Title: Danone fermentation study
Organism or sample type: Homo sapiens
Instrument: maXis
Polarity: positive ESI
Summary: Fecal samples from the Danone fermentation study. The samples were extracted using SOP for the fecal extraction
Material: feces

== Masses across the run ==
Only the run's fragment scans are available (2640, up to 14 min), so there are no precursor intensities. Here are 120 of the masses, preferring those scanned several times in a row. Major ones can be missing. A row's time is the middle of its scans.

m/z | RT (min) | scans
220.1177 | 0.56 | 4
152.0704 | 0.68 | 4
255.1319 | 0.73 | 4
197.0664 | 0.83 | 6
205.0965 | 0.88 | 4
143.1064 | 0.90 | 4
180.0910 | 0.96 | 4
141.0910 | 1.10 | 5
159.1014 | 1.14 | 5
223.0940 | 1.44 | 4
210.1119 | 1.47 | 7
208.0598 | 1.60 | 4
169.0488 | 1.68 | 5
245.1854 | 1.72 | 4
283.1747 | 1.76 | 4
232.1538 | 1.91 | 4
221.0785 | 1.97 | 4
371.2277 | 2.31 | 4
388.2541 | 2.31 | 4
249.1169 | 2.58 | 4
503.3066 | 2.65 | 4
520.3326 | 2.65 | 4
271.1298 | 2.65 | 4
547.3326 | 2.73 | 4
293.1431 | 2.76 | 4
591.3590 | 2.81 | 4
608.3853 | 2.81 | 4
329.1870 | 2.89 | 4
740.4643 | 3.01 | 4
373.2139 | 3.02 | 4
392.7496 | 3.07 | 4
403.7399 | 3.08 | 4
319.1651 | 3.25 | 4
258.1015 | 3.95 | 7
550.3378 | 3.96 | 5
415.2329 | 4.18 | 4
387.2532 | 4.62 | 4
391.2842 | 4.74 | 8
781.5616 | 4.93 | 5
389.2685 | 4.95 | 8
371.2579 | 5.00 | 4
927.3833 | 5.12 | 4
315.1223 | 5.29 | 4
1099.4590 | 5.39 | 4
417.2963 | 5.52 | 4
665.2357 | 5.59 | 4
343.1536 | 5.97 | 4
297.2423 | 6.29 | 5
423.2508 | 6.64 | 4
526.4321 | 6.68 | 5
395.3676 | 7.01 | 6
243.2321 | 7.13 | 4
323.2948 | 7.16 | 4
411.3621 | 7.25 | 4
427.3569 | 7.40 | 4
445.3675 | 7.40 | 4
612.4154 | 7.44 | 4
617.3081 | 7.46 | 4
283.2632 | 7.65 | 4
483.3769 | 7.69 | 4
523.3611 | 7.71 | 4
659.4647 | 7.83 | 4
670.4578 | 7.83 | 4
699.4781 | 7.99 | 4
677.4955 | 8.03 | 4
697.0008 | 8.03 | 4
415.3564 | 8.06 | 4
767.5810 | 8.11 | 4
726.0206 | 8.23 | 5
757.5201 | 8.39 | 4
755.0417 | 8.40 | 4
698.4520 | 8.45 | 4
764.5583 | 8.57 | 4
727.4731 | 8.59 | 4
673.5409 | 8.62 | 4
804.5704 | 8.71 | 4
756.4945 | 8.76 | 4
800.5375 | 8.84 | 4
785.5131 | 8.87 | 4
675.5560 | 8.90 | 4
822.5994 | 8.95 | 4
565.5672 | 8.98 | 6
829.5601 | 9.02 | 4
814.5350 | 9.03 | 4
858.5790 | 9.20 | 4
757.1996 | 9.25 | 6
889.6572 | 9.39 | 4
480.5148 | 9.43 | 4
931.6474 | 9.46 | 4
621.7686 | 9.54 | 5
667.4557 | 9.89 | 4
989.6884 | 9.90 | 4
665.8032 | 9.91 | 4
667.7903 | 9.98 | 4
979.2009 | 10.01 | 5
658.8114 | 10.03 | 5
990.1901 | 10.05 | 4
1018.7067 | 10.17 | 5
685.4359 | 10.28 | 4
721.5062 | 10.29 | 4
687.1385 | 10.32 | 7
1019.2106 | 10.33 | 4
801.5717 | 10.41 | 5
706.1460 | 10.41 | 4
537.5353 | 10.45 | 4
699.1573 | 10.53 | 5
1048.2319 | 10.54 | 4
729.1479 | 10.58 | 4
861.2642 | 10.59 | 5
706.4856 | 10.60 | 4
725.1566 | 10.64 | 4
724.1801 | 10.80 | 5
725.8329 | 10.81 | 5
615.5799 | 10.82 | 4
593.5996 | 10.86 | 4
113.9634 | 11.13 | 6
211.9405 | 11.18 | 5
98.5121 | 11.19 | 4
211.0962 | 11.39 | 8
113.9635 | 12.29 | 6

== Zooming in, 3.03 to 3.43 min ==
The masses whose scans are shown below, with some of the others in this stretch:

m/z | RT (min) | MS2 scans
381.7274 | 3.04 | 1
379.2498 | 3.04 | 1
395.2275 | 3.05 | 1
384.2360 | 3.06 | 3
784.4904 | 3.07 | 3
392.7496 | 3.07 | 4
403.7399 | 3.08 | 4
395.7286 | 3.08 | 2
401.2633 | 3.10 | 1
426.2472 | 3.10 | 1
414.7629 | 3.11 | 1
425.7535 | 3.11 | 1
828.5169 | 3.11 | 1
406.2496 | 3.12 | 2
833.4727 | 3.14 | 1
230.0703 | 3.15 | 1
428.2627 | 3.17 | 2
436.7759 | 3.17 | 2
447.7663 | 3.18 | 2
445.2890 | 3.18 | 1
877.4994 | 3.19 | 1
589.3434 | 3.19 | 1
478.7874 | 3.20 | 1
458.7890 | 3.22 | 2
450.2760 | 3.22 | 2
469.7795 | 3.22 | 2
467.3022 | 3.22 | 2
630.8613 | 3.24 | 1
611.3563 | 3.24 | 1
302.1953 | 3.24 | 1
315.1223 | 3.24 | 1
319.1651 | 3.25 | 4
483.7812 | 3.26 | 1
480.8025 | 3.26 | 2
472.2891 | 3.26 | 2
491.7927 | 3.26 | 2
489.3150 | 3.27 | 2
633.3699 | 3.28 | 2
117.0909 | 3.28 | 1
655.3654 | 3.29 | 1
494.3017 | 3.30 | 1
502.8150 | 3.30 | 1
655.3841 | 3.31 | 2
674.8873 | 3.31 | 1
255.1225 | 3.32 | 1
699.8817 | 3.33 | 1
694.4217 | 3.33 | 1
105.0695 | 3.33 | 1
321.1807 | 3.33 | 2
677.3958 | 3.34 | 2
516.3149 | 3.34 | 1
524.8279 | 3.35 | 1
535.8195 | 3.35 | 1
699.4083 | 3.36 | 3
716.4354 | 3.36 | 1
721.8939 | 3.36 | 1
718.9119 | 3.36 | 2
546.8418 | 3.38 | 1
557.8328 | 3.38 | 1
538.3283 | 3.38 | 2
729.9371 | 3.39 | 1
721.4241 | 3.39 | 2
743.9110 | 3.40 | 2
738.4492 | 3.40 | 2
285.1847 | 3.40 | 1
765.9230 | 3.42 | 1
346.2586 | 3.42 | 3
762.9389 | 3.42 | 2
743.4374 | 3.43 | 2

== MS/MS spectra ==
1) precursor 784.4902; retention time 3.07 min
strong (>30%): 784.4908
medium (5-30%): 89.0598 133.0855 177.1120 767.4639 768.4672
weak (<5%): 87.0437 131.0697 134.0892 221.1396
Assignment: [M+NH4]+ of C34H70O18, probably HO-PEG17-OH, OCCOCCOCCOCCOCCOCCOCCOCCOCCOCCOCCOCCOCCOCCOCCOCCOCCO. Likely class: Organooxygen compounds.
Ranked candidates for C34H70O18 [M+NH4]+: HO-PEG17-OH, OCCOCCOCCOCCOCCOCCOCCOCCOCCOCCOCCOCCOCCOCCOCCOCCOCCO 0.81; other 0.19
Assigned peaks: 87.0437 C4H7O2+; 89.0598 C4H9O2+ (piece *CCOCCO); 131.0697 C6H11O3+; 133.0855 C6H13O3+ (piece *CCOCCOCCO); 177.1120 C8H17O4+ (piece *CCOCCOCCOCCO); 767.4639 C34H71O18+; 784.4908 C34H74NO18+ (precursor)

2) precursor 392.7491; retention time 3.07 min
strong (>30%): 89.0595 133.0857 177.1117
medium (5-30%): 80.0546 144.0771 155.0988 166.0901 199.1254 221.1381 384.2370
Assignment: By mass alone: 133.0857 C6H13O3+, 89.0595 C4H9O2+. Possible markers: 133.0857 (polyethylene glycol unit), 89.0595 (polyethylene glycol unit). No formula scored well. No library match.

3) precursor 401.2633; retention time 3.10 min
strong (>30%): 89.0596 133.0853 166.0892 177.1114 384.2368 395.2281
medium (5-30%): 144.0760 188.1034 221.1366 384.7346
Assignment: Precursor loses NH3 to 384.2368. Candidate ion formulas, none certain: C20H37N2O6+, score 0.68. Under C20H37N2O6+: assigned product ions: 384.2368 C20H34NO6+, 177.1114 C8H17O4+, 133.0853 C6H13O3+, 89.0596 C4H9O2+. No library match.

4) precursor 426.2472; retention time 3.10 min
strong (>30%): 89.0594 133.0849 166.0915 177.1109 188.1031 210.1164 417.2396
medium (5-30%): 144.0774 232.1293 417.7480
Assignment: Best ion formula, uncertain: C22H36NO7+. This scan alone may not settle the call.
Assigned peaks: 89.0594 C4H9O2+; 133.0849 C6H13O3+

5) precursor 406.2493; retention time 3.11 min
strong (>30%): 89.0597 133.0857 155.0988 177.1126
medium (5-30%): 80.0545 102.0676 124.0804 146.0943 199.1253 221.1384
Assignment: By mass alone: 133.0857 C6H13O3+, 89.0597 C4H9O2+. Possible markers: 133.0857 (polyethylene glycol unit), 89.0597 (polyethylene glycol unit). No formula scored well. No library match.

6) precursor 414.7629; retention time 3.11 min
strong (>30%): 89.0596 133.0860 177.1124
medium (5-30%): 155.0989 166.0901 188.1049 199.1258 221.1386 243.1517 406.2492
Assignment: By mass alone: 133.0860 C6H13O3+, 89.0596 C4H9O2+. Possible markers: 133.0860 (polyethylene glycol unit), 89.0596 (polyethylene glycol unit). No formula scored well. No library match.

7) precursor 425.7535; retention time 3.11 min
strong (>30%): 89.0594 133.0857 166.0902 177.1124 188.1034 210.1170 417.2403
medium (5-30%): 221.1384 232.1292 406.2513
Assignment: By mass alone: 133.0857 C6H13O3+, 89.0594 C4H9O2+. Possible markers: 133.0857 (polyethylene glycol unit), 89.0594 (polyethylene glycol unit). No formula scored well. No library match.

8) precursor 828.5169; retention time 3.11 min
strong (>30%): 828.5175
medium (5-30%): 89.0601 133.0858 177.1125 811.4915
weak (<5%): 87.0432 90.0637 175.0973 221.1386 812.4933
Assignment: [M+NH4]+ of C36H74O19; best candidate, uncertain: OCCOCCOCCOCCOCCOCCOCCOCCOCCOCCOCCOCCOCCOCCOCCOCCOCCOCCO. Likely class: Organooxygen compounds.
Ranked candidates for C36H74O19 [M+NH4]+: OCCOCCOCCOCCOCCOCCOCCOCCOCCOCCOCCOCCOCCOCCOCCOCCOCCOCCO 0.66; other 0.34
Assigned peaks: 87.0432 C4H7O2+; 89.0601 C4H9O2+; 133.0858 C6H13O3+; 177.1125 C8H17O4+; 221.1386 C10H21O5+; 811.4915 C36H75O19+; 828.5175 C36H78NO19+ (precursor)

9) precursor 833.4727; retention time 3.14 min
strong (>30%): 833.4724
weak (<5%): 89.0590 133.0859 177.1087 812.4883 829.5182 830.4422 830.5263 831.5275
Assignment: Elutes with scan 8, and the two masses fit one molecule, C36H74O19, as [M+NH4]+ there and [M+Na]+ here. So this ion is probably C36H74NaO19+.

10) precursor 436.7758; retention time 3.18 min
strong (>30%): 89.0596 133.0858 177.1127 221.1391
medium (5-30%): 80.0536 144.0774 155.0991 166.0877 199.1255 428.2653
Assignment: By mass alone: 133.0858 C6H13O3+, 89.0596 C4H9O2+. Possible markers: 133.0858 (polyethylene glycol unit), 89.0596 (polyethylene glycol unit). No formula scored well. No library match.

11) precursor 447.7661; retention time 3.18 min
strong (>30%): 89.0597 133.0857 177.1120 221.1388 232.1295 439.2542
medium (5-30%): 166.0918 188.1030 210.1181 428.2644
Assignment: By mass alone: 133.0857 C6H13O3+, 89.0597 C4H9O2+. Possible markers: 133.0857 (polyethylene glycol unit), 89.0597 (polyethylene glycol unit). No formula scored well. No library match.

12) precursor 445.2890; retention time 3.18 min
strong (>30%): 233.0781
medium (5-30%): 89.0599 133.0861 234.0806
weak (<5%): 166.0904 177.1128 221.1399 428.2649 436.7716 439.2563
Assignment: By mass alone: 133.0861 C6H13O3+, 89.0599 C4H9O2+. No formula scored well. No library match.

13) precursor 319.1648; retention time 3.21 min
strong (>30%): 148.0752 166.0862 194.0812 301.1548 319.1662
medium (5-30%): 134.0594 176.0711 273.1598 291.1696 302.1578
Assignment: C17H23N2O4+; most likely C17H22N2O4 as [M+H]+. No structure assigned.
Assigned peaks: 134.0594 C8H8NO+; 148.0752 C9H10NO+; 166.0862 C9H12NO2+; 176.0711 C10H10NO2+; 194.0812 C10H12NO3+; 273.1598 C16H21N2O2+; 291.1696 C16H23N2O3+; 301.1548 C17H21N2O3+; 319.1662 C17H23N2O4+ (precursor)

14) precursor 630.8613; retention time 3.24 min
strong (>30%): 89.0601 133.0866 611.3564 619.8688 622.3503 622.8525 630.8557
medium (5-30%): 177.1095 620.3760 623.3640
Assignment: By mass alone: 89.0601 C4H9O2+. Possible markers: 89.0601 (polyethylene glycol unit). No formula scored well. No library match.

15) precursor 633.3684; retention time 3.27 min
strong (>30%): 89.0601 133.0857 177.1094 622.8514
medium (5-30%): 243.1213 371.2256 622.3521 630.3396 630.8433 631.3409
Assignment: [M+H]+ of C28H56O15; best candidate, uncertain: COC(=O)CCOCCOCCOCCOCCOCCOCCOCCOCCOCCOCCOCCOCCO. This scan alone may not settle the call.
Ranked candidates for C28H56O15 [M+H]+: COC(=O)CCOCCOCCOCCOCCOCCOCCOCCOCCOCCOCCOCCOCCO 0.62; other 0.38
Assigned peaks: 89.0601 C4H9O2+; 133.0857 C6H13O3+; 243.1213 C12H19O5+; 371.2256 C16H35O9+

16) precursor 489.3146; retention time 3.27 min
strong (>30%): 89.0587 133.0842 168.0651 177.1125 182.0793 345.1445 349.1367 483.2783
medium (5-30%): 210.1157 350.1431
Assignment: No formula scored well. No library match.

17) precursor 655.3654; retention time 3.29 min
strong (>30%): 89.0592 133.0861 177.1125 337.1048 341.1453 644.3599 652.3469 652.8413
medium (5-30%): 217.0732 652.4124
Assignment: Best ion formula, uncertain: C32H56NaO12+.
Assigned peaks: 89.0592 C4H9O2+; 133.0861 C6H13O3+; 177.1125 C8H17O4+; 341.1453 C13H25O10+

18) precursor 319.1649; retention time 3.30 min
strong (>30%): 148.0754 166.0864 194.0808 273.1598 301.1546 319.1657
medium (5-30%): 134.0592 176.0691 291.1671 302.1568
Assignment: Composition C17H23N2O4+; not identified further.
Assigned peaks: 134.0592 C8H8NO+; 148.0754 C9H10NO+; 166.0864 C9H12NO2+; 194.0808 C10H12NO3+; 273.1598 C16H21N2O2+; 301.1546 C17H21N2O3+; 319.1657 C17H23N2O4+ (precursor)

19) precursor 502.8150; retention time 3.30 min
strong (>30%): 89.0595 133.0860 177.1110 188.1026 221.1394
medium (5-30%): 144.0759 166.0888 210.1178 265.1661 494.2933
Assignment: By mass alone: 144.0759 C5H10N3O2+, 133.0860 C6H13O3+, 89.0595 C4H9O2+. Possible markers: 133.0860 (polyethylene glycol unit), 89.0595 (polyethylene glycol unit). No formula scored well. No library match.

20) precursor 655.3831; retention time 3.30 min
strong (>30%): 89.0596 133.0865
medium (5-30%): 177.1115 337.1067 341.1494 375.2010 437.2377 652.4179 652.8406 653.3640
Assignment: By mass alone: 89.0596 C4H9O2+. Possible markers: 89.0596 (polyethylene glycol unit). No formula scored well. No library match.

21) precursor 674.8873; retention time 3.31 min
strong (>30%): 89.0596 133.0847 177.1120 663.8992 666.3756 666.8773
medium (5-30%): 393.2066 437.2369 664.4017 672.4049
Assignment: By mass alone: 89.0596 C4H9O2+. Possible markers: 89.0596 (polyethylene glycol unit). No formula scored well. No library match.

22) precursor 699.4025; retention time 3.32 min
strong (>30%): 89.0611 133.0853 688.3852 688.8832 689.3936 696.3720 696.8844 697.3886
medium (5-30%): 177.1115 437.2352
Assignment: No formula scored well. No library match.

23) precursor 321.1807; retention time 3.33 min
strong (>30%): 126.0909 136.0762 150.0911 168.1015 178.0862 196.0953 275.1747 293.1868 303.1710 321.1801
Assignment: C17H25N2O4+; most likely C17H24N2O4 as [M+H]+. No structure assigned.
Assigned peaks: 126.0909 C7H12NO+; 136.0762 C8H10NO+; 150.0911 C9H12NO+; 168.1015 C9H14NO2+; 178.0862 C10H12NO2+; 275.1747 C16H23N2O2+; 293.1868 C16H25N2O3+; 303.1710 C17H23N2O3+; 321.1801 C17H25N2O4+ (precursor)

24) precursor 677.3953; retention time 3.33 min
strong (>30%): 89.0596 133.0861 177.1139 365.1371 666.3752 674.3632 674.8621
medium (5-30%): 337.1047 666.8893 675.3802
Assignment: By mass alone: 133.0861 C6H13O3+, 89.0596 C4H9O2+. Possible markers: 133.0861 (polyethylene glycol unit), 89.0596 (polyethylene glycol unit). No formula scored well. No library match.

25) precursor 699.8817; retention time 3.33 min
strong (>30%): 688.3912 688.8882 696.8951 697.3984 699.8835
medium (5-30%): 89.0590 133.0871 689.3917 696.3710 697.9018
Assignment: By mass alone: 89.0590 C4H9O2+. Possible markers: 89.0590 (polyethylene glycol unit). No formula scored well. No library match.

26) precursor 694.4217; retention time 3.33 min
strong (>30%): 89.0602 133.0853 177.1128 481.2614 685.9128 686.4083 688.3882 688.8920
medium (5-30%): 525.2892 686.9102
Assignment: By mass alone: 89.0602 C4H9O2+. Possible markers: 89.0602 (polyethylene glycol unit). No formula scored well. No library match.

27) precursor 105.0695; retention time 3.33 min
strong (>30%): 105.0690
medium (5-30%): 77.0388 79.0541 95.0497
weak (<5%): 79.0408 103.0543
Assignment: Composition C8H9+; not identified further.

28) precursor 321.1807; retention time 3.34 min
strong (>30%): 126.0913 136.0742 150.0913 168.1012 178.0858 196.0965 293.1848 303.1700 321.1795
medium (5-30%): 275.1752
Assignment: C17H25N2O4+; most likely C17H24N2O4 as [M+H]+. No structure assigned.
Assigned peaks: 126.0913 C7H12NO+; 150.0913 C9H12NO+; 168.1012 C9H14NO2+; 178.0858 C10H12NO2+; 196.0965 C10H14NO3+; 275.1752 C16H23N2O2+; 293.1848 C16H25N2O3+; 303.1700 C17H23N2O3+; 321.1795 C17H25N2O4+ (precursor)

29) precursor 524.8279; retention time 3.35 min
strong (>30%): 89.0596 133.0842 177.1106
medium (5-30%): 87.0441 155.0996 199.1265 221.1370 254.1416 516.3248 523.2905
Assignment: By mass alone: 89.0596 C4H9O2+, 87.0441 C4H7O2+. Possible markers: 89.0596 (polyethylene glycol unit). No formula scored well. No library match.

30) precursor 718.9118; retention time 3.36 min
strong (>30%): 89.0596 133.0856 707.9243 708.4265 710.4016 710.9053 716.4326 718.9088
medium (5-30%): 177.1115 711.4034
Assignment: By mass alone: 133.0856 C6H13O3+, 89.0596 C4H9O2+. Possible markers: 133.0856 (polyethylene glycol unit), 89.0596 (polyethylene glycol unit). No formula scored well. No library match.

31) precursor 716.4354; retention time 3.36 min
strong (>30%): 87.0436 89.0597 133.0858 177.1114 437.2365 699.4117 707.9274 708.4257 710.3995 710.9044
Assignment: By mass alone: 133.0858 C6H13O3+, 89.0597 C4H9O2+, 87.0436 C4H7O2+. Possible markers: 133.0858 (polyethylene glycol unit), 89.0597 (polyethylene glycol unit). No formula scored well. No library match.

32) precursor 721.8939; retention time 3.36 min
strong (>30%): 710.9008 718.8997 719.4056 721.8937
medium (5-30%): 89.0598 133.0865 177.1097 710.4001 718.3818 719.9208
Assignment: By mass alone: 89.0598 C4H9O2+. Possible markers: 89.0598 (polyethylene glycol unit). No formula scored well. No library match.

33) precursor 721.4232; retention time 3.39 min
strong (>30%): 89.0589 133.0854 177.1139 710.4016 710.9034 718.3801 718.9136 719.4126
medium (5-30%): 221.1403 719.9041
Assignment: By mass alone: 89.0589 C4H9O2+. Possible markers: 89.0589 (polyethylene glycol unit). No formula scored well. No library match.

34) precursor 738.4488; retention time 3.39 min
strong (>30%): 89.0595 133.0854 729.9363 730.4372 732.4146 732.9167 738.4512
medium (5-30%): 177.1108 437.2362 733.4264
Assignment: By mass alone: 89.0595 C4H9O2+. Possible markers: 89.0595 (polyethylene glycol unit). No formula scored well. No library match.

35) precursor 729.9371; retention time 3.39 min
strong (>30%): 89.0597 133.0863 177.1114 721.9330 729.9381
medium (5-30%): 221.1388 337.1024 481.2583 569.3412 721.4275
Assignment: By mass alone: 133.0863 C6H13O3+, 89.0597 C4H9O2+. Possible markers: 133.0863 (polyethylene glycol unit), 89.0597 (polyethylene glycol unit). No formula scored well. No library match.

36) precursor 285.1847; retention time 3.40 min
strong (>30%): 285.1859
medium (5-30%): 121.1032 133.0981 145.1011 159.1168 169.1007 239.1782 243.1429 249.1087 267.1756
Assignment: Composition C19H25O2+; not identified further.

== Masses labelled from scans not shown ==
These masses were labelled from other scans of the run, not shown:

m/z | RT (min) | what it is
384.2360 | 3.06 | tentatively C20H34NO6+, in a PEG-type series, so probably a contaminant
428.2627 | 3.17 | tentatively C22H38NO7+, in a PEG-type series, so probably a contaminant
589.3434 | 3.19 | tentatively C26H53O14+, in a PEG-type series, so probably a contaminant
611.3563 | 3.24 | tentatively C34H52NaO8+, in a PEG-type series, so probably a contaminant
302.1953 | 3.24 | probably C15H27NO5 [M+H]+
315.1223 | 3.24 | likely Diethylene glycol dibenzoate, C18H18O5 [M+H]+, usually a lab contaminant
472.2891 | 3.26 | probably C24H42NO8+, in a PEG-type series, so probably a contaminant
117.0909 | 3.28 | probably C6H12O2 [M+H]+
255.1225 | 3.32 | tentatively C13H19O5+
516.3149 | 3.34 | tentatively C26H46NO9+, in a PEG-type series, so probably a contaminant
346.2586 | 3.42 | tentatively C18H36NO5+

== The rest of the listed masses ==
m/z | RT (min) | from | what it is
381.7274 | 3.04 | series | probably a PEG-type polymer or detergent, in a series 44.026 Da apart in neutral mass
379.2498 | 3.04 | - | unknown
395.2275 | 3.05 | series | probably a PEG-type polymer or detergent, in a series 44.026 Da apart in neutral mass
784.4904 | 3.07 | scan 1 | likely HO-PEG17-OH, C34H70O18 [M+NH4]+, usually a lab contaminant
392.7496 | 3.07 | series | probably a PEG-type polymer or detergent, in a series 44.026 Da apart in neutral mass
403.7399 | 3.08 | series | probably a PEG-type polymer or detergent, in a series 44.026 Da apart in neutral mass
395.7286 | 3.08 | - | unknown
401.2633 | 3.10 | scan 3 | unknown
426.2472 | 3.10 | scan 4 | tentatively C22H36NO7+
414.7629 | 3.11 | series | probably a PEG-type polymer or detergent, in a series 44.026 Da apart in neutral mass
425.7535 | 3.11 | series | probably a PEG-type polymer or detergent, in a series 44.026 Da apart in neutral mass
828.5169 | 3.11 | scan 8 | tentatively OCCOCCOCCOCCOCCOCCOCCOCCOCCOCCOCCOCCOCCOCCOCCOCCOCCOCCO, C36H74O19 [M+NH4]+, usually a lab contaminant
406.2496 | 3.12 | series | probably a PEG-type polymer or detergent, in a series 44.026 Da apart in neutral mass
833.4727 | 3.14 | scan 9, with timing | probably [M+Na]+ of the molecule that gives 828.5169 (C36H74O19), usually a lab contaminant
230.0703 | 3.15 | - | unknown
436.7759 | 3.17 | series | probably a PEG-type polymer or detergent, in a series 44.026 Da apart in neutral mass
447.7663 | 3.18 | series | probably a PEG-type polymer or detergent, in a series 44.026 Da apart in neutral mass
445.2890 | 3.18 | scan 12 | unknown
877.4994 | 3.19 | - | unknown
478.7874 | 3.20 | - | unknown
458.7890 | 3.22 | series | probably a PEG-type polymer or detergent, in a series 44.026 Da apart in neutral mass
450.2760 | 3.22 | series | probably a PEG-type polymer or detergent, in a series 44.026 Da apart in neutral mass
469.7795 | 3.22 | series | probably a PEG-type polymer or detergent, in a series 44.026 Da apart in neutral mass
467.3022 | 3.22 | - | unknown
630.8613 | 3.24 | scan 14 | unknown
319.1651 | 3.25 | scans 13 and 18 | probably C17H22N2O4 [M+H]+
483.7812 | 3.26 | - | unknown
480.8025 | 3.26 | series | probably a PEG-type polymer or detergent, in a series 44.026 Da apart in neutral mass
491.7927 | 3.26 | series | probably a PEG-type polymer or detergent, in a series 44.026 Da apart in neutral mass
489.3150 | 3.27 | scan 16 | unknown
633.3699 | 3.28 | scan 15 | tentatively COC(=O)CCOCCOCCOCCOCCOCCOCCOCCOCCOCCOCCOCCOCCO, C28H56O15 [M+H]+, usually a lab contaminant
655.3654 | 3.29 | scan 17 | tentatively C32H56NaO12+
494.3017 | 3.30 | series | probably a PEG-type polymer or detergent, in a series 44.026 Da apart in neutral mass
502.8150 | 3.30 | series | probably a PEG-type polymer or detergent, in a series 44.026 Da apart in neutral mass
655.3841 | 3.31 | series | probably a PEG-type polymer or detergent, in a series 44.026 Da apart in neutral mass
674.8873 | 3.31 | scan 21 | unknown
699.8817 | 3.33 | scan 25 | unknown
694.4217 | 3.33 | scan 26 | unknown
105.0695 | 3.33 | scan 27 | probably C8H9+
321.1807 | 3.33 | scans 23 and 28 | probably C17H24N2O4 [M+H]+
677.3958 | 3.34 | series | probably a PEG-type polymer or detergent, in a series 44.026 Da apart in neutral mass
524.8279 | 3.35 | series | probably a PEG-type polymer or detergent, in a series 44.026 Da apart in neutral mass
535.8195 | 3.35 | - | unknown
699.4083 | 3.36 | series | probably a PEG-type polymer or detergent, in a series 44.026 Da apart in neutral mass
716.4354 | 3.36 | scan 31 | unknown
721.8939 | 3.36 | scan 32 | unknown
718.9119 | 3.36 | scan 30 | unknown
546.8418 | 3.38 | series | probably a PEG-type polymer or detergent, in a series 44.026 Da apart in neutral mass
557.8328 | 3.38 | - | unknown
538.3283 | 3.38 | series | probably a PEG-type polymer or detergent, in a series 44.026 Da apart in neutral mass
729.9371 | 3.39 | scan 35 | unknown
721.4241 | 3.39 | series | probably a PEG-type polymer or detergent, in a series 44.026 Da apart in neutral mass
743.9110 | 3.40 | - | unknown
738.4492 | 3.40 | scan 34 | unknown
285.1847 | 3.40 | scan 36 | probably C19H25O2+
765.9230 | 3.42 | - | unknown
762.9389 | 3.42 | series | probably a PEG-type polymer or detergent, in a series 44.026 Da apart in neutral mass
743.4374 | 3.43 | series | probably a PEG-type polymer or detergent, in a series 44.026 Da apart in neutral mass

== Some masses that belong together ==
- At 3.11 min, 2 masses probably come from one molecule, tentatively OCCOCCOCCOCCOCCOCCOCCOCCOCCOCCOCCOCCOCCOCCOCCOCCOCCOCCO (C36H74O19), usually a lab contaminant: 828.5169 [M+NH4]+ and 833.4727 [M+Na]+.